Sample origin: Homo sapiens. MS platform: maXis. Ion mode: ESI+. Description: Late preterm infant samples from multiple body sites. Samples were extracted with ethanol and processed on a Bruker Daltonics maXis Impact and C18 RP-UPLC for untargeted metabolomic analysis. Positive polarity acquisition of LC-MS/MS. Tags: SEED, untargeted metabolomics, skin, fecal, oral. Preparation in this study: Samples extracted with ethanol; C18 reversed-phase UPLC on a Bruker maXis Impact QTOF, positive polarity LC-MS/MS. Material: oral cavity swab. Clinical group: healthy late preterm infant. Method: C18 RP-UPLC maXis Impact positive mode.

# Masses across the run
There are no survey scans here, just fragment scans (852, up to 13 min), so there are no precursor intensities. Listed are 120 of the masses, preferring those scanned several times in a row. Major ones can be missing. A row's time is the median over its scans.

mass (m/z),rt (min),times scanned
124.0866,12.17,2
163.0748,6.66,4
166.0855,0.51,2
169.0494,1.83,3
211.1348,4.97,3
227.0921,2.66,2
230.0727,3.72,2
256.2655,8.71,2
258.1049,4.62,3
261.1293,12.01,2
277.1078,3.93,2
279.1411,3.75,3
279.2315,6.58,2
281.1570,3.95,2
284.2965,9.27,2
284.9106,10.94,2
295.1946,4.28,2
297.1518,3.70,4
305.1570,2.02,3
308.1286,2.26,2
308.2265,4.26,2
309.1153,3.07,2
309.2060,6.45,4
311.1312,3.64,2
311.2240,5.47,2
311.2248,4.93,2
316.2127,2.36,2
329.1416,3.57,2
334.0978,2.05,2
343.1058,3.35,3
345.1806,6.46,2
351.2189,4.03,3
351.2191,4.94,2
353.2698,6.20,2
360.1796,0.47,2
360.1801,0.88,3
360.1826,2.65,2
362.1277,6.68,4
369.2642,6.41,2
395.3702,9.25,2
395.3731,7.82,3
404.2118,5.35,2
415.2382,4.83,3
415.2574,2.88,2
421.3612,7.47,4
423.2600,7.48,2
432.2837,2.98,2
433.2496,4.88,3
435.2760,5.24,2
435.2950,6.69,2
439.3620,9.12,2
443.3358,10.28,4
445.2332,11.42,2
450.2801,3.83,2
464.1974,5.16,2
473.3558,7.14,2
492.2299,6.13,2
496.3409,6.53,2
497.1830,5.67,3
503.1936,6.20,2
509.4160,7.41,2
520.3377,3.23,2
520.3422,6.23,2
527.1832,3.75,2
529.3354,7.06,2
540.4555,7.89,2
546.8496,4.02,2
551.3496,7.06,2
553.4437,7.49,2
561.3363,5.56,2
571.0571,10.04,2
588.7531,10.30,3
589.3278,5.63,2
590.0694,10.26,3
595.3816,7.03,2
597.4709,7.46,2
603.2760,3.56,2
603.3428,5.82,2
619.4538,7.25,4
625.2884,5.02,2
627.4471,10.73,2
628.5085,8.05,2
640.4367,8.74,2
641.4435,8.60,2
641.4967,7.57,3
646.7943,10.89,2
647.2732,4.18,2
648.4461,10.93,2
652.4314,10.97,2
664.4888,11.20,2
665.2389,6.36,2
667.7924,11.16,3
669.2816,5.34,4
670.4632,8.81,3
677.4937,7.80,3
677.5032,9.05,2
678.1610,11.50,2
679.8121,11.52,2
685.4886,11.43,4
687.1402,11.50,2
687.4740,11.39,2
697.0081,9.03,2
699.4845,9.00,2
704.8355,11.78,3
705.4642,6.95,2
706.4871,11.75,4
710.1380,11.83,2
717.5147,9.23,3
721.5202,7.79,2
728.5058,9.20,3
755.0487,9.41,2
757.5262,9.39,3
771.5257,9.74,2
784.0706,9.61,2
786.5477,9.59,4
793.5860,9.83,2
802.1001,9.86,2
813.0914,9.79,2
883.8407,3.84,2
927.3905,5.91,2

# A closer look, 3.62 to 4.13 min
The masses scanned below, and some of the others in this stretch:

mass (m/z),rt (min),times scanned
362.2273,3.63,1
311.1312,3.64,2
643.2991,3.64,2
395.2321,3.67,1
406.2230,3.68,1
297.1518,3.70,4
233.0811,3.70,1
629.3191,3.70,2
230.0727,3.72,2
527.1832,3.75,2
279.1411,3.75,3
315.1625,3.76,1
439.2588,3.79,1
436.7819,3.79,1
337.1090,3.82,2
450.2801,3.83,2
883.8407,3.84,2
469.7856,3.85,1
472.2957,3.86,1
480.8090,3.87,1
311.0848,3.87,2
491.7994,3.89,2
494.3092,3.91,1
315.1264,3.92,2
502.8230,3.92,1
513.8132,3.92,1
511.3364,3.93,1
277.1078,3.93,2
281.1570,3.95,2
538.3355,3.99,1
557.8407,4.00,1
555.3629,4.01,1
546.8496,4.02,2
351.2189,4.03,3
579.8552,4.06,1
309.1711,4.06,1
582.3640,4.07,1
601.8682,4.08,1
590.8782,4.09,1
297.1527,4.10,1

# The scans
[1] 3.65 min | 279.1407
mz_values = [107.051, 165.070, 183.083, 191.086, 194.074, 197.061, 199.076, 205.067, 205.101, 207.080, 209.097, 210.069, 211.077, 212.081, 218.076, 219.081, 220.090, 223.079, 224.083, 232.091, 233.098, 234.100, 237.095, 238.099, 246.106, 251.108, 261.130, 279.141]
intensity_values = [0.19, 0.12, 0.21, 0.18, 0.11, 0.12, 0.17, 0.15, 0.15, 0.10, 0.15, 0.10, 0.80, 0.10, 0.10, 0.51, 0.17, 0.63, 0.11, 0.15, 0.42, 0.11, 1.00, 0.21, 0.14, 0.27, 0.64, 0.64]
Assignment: Ion formula probably C19H19O2+. May be an in-source fragment. Confidence 0.77.
Peaks:
  107.051 = C7H7O+
  165.070 = C13H9+
  191.086 = C15H11+ loss of C4H8O2
  197.061 = C13H9O2+ loss of C6H10
  199.076 = C13H11O2+ loss of C6H8
  205.067 = C15H9O+ loss of C4H10O
  205.101 = C16H13+ loss of C3H6O2
  207.080 = C15H11O+ loss of C4H8O
  209.097 = C15H13O+ loss of C4H6O
  211.077 = C14H11O2+ loss of C5H8
  219.081 = C16H11O+ loss of C3H8O
  233.098 = C17H13O+ loss of C2H6O
  251.108 = C17H15O2+ loss of C2H4
  261.130 = C19H17O+ loss of H2O
  279.141 = C19H19O2+ (precursor)

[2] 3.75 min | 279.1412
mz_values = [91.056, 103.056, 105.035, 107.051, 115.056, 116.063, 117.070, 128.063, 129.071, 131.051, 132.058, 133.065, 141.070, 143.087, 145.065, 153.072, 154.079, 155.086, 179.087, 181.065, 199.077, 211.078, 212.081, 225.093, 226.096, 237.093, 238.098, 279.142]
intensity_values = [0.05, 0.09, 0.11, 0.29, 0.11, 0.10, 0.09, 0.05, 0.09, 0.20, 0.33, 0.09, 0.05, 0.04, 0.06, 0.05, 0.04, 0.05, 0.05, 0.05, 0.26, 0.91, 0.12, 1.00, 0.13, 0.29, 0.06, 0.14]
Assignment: C19H19O2+; most likely C19H18O2 as [M+H]+. No structure assigned. Confidence 0.87.
Peaks:
  91.056 = C7H7+
  103.056 = C8H7+
  105.035 = C7H5O+
  107.051 = C7H7O+
  115.056 = C9H7+
  117.070 = C9H9+
  129.071 = C10H9+
  131.051 = C9H7O+
  133.065 = C9H9O+
  141.070 = C11H9+
  143.087 = C11H11+
  145.065 = C10H9O+
  153.072 = C12H9+
  155.086 = C12H11+
  179.087 = C14H11+
  181.065 = C13H9O+ loss of C6H10O
  199.077 = C13H11O2+ loss of C6H8
  211.078 = C14H11O2+ loss of C5H8
  225.093 = C15H13O2+ loss of C4H6
  237.093 = C16H13O2+ loss of C3H6

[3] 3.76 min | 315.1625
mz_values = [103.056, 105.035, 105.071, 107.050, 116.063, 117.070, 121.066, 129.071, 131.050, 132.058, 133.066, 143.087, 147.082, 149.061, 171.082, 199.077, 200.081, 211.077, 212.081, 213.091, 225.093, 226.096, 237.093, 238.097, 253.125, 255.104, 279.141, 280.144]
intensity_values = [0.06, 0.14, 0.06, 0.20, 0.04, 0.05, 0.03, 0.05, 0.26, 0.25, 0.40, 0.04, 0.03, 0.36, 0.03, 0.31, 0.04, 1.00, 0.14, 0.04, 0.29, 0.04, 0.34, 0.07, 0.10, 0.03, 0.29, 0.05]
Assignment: Ion formula probably C19H23O4+. Another ion of the same compound would help confirm this. Confidence 0.86.
Peaks:
  103.056 = C8H7+
  105.035 = C7H5O+
  105.071 = C8H9+
  107.050 = C7H7O+
  117.070 = C9H9+
  129.071 = C10H9+
  131.050 = C9H7O+
  133.066 = C9H9O+
  149.061 = C9H9O2+
  199.077 = C13H11O2+
  211.077 = C14H11O2+
  225.093 = C15H13O2+ loss of C4H10O2
  237.093 = C16H13O2+
  253.125 = C17H17O2+ loss of C2H6O2
  279.141 = C19H19O2+ loss of 2 H2O

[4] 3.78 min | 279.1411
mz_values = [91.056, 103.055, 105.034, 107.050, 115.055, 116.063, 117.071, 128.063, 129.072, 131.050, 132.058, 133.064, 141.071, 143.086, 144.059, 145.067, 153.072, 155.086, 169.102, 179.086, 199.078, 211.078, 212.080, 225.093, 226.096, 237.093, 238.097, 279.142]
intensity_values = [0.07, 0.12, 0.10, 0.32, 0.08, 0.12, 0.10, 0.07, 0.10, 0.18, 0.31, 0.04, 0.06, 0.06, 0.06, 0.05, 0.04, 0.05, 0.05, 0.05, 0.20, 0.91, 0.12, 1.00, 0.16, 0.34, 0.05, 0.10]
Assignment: C19H19O2+; most likely C19H18O2 as [M+H]+. No structure assigned. Confidence 0.86.
Peaks:
  91.056 = C7H7+
  103.055 = C8H7+
  105.034 = C7H5O+
  107.050 = C7H7O+
  115.055 = C9H7+
  117.071 = C9H9+
  131.050 = C9H7O+
  133.064 = C9H9O+
  141.071 = C11H9+
  143.086 = C11H11+
  155.086 = C12H11+
  169.102 = C13H13+
  179.086 = C14H11+
  225.093 = C15H13O2+ loss of C4H6
  237.093 = C16H13O2+ loss of C3H6

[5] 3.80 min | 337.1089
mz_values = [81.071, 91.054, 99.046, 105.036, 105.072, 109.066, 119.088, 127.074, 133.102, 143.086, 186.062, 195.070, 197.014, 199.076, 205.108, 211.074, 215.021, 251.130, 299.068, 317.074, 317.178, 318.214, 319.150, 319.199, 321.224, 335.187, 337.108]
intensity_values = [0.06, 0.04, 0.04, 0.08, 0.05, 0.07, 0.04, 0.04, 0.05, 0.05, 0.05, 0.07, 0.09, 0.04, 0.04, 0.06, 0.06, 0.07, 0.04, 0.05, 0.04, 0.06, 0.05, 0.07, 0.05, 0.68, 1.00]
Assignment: Ion formula probably C18H18NaO5+. This scan alone may not settle the call.

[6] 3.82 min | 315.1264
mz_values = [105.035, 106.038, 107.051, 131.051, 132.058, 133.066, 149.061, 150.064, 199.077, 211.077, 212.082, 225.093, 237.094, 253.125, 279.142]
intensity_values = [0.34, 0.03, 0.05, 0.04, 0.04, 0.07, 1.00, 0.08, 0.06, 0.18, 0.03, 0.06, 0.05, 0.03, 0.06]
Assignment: [M+H]+ of C18H18O5; probably Diethylene glycol dibenzoate, O=C(OCCOCCOC(=O)c1ccccc1)c1ccccc1 or a near isomer. Confidence 0.85.
Possible structures for C18H18O5 [M+H]+ (probability):
  Diethylene glycol dibenzoate, O=C(OCCOCCOC(=O)c1ccccc1)c1ccccc1 46%
  other 54%
Peaks:
  105.035 = C7H5O+
  107.051 = C7H7O+
  133.066 = C9H9O+
  149.061 = C9H9O2+
  199.077 = C13H11O2+
  211.077 = C14H11O2+
  225.093 = C15H13O2+ loss of C3H6O3

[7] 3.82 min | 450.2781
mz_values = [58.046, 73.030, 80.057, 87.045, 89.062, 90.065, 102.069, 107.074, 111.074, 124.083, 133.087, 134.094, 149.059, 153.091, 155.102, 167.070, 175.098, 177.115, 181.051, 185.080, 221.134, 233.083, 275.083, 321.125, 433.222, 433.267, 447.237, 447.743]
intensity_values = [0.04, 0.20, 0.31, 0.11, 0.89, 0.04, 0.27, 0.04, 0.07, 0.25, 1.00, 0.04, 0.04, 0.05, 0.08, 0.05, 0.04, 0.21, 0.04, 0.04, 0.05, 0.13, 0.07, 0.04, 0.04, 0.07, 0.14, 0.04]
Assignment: Small ions: 87.045 C4H7O2+, 73.030 C3H5O2+. Formula: undetermined. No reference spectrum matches.

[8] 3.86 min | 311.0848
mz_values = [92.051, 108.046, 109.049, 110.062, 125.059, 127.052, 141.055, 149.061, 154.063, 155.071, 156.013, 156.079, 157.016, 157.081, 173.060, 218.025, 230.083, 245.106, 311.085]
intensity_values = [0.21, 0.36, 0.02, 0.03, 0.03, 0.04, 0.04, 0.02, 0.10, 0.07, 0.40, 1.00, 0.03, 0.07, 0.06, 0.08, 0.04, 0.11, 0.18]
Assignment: [M+H]+ of C12H14N4O4S; best candidate, uncertain: Sulfadimethoxine, COc1cc(NS(=O)(=O)c2ccc(N)cc2)nc(OC)n1. This scan alone may not settle the call. Confidence 0.59.
Possible structures for C12H14N4O4S [M+H]+ (probability):
  Sulfadimethoxine, COc1cc(NS(=O)(=O)c2ccc(N)cc2)nc(OC)n1 59%
  sulphamoprine, COc1cc(OC)nc(NS(=O)(=O)c2ccc(N)cc2)n1 7%
  Sulfadoxine, COc1ncnc(NS(=O)(=O)c2ccc(N)cc2)c1OC 4%
  other 30%
Peaks:
  108.046 = C6H6NO+
  155.071 = C8H11O3+
  156.013 = C6H6NO2S+
  245.106 = C12H13N4O2+ loss of H2O2S

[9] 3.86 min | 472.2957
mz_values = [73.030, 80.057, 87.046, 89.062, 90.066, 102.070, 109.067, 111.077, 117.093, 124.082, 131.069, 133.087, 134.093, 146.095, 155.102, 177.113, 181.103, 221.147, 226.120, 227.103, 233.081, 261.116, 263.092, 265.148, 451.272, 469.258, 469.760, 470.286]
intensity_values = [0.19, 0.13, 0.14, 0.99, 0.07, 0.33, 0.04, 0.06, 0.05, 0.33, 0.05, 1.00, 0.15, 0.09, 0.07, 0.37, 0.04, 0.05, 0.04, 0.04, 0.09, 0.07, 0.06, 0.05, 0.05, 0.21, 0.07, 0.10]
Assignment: Ion formula probably C24H42NO8+. This scan alone may not settle the call. Confidence 0.72.
Peaks:
  89.062 = C4H9O2+
  131.069 = C6H11O3+
  133.087 = C6H13O3+
  146.095 = C10H12N+
  177.113 = C8H17O4+
  233.081 = C13H13O4+

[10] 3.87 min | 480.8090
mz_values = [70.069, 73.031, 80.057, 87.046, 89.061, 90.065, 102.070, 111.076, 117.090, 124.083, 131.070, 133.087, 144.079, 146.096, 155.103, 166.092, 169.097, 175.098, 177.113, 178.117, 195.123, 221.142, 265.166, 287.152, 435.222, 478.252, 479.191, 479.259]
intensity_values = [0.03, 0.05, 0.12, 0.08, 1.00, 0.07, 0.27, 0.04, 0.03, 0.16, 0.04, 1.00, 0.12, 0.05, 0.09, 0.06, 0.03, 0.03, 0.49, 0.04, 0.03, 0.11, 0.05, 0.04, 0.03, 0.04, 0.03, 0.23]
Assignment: Small ions: 89.061 C4H9O2+, 87.046 C4H7O2+. Possible markers: 89.061 (polyethylene glycol unit). Formula: undetermined. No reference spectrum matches.

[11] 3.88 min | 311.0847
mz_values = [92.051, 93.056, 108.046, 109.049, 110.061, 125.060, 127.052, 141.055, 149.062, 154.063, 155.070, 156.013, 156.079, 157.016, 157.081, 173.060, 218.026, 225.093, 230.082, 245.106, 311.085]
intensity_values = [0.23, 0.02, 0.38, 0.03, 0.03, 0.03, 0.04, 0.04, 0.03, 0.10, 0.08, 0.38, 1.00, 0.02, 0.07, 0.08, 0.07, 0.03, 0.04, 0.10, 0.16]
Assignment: [M+H]+ of C12H14N4O4S; best candidate, uncertain: Sulfadimethoxine, COc1cc(NS(=O)(=O)c2ccc(N)cc2)nc(OC)n1. This scan alone may not settle the call. Confidence 0.57.
Possible structures for C12H14N4O4S [M+H]+ (probability):
  Sulfadimethoxine, COc1cc(NS(=O)(=O)c2ccc(N)cc2)nc(OC)n1 57%
  sulphamoprine, COc1cc(OC)nc(NS(=O)(=O)c2ccc(N)cc2)n1 7%
  Sulfadoxine, COc1ncnc(NS(=O)(=O)c2ccc(N)cc2)c1OC 4%
  other 32%
Peaks:
  108.046 = C6H6NO+
  141.055 = C7H9O3+
  155.070 = C8H11O3+
  156.013 = C6H6NO2S+
  245.106 = C12H13N4O2+ loss of H2O2S

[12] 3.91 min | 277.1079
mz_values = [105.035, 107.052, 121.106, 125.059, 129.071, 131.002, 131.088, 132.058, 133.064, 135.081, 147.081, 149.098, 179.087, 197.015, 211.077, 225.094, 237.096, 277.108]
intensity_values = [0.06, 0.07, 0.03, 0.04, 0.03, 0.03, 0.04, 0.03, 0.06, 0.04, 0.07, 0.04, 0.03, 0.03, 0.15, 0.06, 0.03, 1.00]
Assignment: Ion formula probably C15H17O5+. Confidence 0.54.
Peaks:
  105.035 = C7H5O+
  125.059 = C7H9O2+
  129.071 = C10H9+
  133.064 = C9H9O+
  135.081 = C9H11O+
  147.081 = C10H11O+
  149.098 = C10H13O+
  179.087 = C14H11+
  211.077 = C14H11O2+
  277.108 = C15H17O5+ (precursor)

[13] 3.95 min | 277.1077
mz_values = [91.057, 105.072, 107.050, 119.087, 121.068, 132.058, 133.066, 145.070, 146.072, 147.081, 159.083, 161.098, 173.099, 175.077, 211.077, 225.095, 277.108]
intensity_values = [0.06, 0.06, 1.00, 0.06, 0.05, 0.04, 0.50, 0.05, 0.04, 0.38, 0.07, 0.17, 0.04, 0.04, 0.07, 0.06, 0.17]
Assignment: Ion formula probably C13H18NaO5+. This scan alone may not settle the call. Confidence 0.57.
Peaks:
  107.050 = C7H7O+
  119.087 = C9H11+
  133.066 = C9H9O+
  147.081 = C10H11O+
  161.098 = C11H13O+
  175.077 = C11H11O2+
  277.108 = C13H18NaO5+ (precursor)

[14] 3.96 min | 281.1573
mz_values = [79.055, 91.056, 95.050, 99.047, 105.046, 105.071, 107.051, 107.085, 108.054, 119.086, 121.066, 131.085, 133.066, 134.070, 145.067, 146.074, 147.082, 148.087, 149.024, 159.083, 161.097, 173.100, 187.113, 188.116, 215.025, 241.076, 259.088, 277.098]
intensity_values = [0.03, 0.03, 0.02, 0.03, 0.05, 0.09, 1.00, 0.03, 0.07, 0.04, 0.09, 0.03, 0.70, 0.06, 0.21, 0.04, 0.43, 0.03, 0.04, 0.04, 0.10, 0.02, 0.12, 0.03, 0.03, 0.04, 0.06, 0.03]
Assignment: Formula candidates: C16H25O2S+, score 0.39. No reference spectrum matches.

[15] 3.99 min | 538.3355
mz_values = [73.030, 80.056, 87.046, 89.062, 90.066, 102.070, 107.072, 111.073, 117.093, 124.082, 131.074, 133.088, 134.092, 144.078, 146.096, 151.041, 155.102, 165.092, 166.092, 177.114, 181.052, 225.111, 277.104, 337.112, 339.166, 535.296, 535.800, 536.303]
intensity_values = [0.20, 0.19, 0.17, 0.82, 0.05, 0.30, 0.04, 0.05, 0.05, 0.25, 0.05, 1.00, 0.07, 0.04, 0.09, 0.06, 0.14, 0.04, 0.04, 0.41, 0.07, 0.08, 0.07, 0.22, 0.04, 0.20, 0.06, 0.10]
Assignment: Small ions: 89.062 C4H9O2+, 87.046 C4H7O2+, 73.030 C3H5O2+. Possible markers: 89.062 (polyethylene glycol unit). Formula: undetermined. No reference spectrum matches.

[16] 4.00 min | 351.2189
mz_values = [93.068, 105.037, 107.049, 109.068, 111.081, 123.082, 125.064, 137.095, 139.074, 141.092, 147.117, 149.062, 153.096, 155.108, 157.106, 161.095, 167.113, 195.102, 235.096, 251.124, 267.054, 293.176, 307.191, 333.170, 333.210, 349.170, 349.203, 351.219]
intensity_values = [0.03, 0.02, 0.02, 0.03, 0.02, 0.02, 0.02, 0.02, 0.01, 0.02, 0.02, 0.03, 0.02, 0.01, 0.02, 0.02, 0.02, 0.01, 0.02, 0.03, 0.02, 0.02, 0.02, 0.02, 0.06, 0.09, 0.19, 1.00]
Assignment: Ion formula probably C20H31O5+. This scan alone may not settle the call.

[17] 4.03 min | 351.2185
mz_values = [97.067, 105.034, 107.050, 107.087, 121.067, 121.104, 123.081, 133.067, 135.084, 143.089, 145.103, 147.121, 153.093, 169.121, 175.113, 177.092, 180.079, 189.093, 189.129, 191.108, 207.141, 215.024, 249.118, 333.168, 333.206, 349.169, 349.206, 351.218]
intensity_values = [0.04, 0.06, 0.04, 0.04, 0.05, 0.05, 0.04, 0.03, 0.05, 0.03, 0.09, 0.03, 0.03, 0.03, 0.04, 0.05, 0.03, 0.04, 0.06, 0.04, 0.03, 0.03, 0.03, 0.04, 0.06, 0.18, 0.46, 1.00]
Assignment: Ion formula probably C20H31O5+. This scan alone may not settle the call.

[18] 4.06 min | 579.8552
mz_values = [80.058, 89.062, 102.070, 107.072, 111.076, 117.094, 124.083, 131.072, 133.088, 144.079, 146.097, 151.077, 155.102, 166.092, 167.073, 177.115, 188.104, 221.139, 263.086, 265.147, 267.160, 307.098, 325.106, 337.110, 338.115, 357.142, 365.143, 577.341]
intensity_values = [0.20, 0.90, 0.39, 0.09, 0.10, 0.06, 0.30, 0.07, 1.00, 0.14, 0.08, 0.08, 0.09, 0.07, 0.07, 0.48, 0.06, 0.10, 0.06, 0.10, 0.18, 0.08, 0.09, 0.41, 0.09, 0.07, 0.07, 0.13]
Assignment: Small ions: 89.062 C4H9O2+. Possible markers: 89.062 (polyethylene glycol unit). Formula: undetermined. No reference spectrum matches.

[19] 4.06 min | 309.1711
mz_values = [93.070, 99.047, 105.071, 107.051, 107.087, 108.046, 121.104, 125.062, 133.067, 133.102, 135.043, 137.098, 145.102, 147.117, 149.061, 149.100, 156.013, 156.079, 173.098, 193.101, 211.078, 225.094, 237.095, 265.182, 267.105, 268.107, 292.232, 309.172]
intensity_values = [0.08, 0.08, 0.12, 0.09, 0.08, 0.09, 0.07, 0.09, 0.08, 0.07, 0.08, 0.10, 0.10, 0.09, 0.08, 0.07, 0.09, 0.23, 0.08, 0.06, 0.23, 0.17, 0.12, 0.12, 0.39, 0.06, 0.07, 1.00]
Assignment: Ion formula probably C17H25O5+. This scan alone may not settle the call. Confidence 0.73.
Peaks:
  93.070 = C7H9+
  105.071 = C8H9+
  107.051 = C7H7O+
  107.087 = C8H11+
  125.062 = C7H9O2+
  133.102 = C10H13+
  135.043 = C8H7O2+
  137.098 = C9H13O+
  145.102 = C11H13+
  147.117 = C11H15+
  149.061 = C9H9O2+
  173.098 = C12H13O+
  193.101 = C15H13+
  211.078 = C14H11O2+
  265.182 = C16H25O3+ loss of CO2
  309.172 = C17H25O5+ (precursor)

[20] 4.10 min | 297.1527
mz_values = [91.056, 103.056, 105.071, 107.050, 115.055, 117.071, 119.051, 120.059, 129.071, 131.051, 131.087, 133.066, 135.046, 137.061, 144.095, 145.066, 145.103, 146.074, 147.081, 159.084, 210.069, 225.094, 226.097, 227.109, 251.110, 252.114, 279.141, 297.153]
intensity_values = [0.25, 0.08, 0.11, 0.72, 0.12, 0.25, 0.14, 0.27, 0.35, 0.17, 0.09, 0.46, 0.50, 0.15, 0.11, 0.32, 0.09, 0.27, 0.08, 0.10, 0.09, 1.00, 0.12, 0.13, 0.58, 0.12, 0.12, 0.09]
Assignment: Precursor loses H2O to 279.141, C2H6O to 251.110. Formula candidates: C16H25O3S+, score 0.39. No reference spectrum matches.

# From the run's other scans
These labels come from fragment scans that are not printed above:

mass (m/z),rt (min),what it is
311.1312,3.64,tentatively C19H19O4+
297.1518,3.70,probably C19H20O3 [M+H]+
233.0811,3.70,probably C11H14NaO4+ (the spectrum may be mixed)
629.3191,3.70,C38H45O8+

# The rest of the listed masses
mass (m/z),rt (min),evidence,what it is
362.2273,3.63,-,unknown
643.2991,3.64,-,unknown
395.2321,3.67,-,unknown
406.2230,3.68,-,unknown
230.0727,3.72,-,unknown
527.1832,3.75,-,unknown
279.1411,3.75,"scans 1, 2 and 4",probably C19H18O2 [M+H]+
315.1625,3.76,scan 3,tentatively C19H23O4+
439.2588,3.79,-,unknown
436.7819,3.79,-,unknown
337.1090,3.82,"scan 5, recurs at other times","tentatively C18H18NaO5+ (perhaps background, or a peak's tail)"
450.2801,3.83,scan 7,unknown
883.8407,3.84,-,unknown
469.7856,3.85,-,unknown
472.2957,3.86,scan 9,tentatively C24H42NO8+
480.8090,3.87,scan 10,unknown
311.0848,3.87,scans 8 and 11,"tentatively Sulfadimethoxine, C12H14N4O4S [M+H]+, often an added standard"
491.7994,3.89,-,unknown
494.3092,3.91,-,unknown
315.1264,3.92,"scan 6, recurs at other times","likely Diethylene glycol dibenzoate or an isomer, C18H18O5 [M+H]+, usually a lab contaminant (perhaps background, or a peak's tail)"
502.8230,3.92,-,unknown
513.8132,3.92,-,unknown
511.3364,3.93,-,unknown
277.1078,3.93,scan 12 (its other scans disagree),tentatively C15H17O5+
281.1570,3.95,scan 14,unknown
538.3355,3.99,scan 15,unknown
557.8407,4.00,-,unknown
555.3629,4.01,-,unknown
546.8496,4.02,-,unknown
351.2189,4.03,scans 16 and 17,tentatively C20H31O5+
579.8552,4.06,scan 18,unknown
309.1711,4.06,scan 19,tentatively C17H25O5+
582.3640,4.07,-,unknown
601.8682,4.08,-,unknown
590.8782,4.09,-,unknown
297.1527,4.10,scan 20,unknown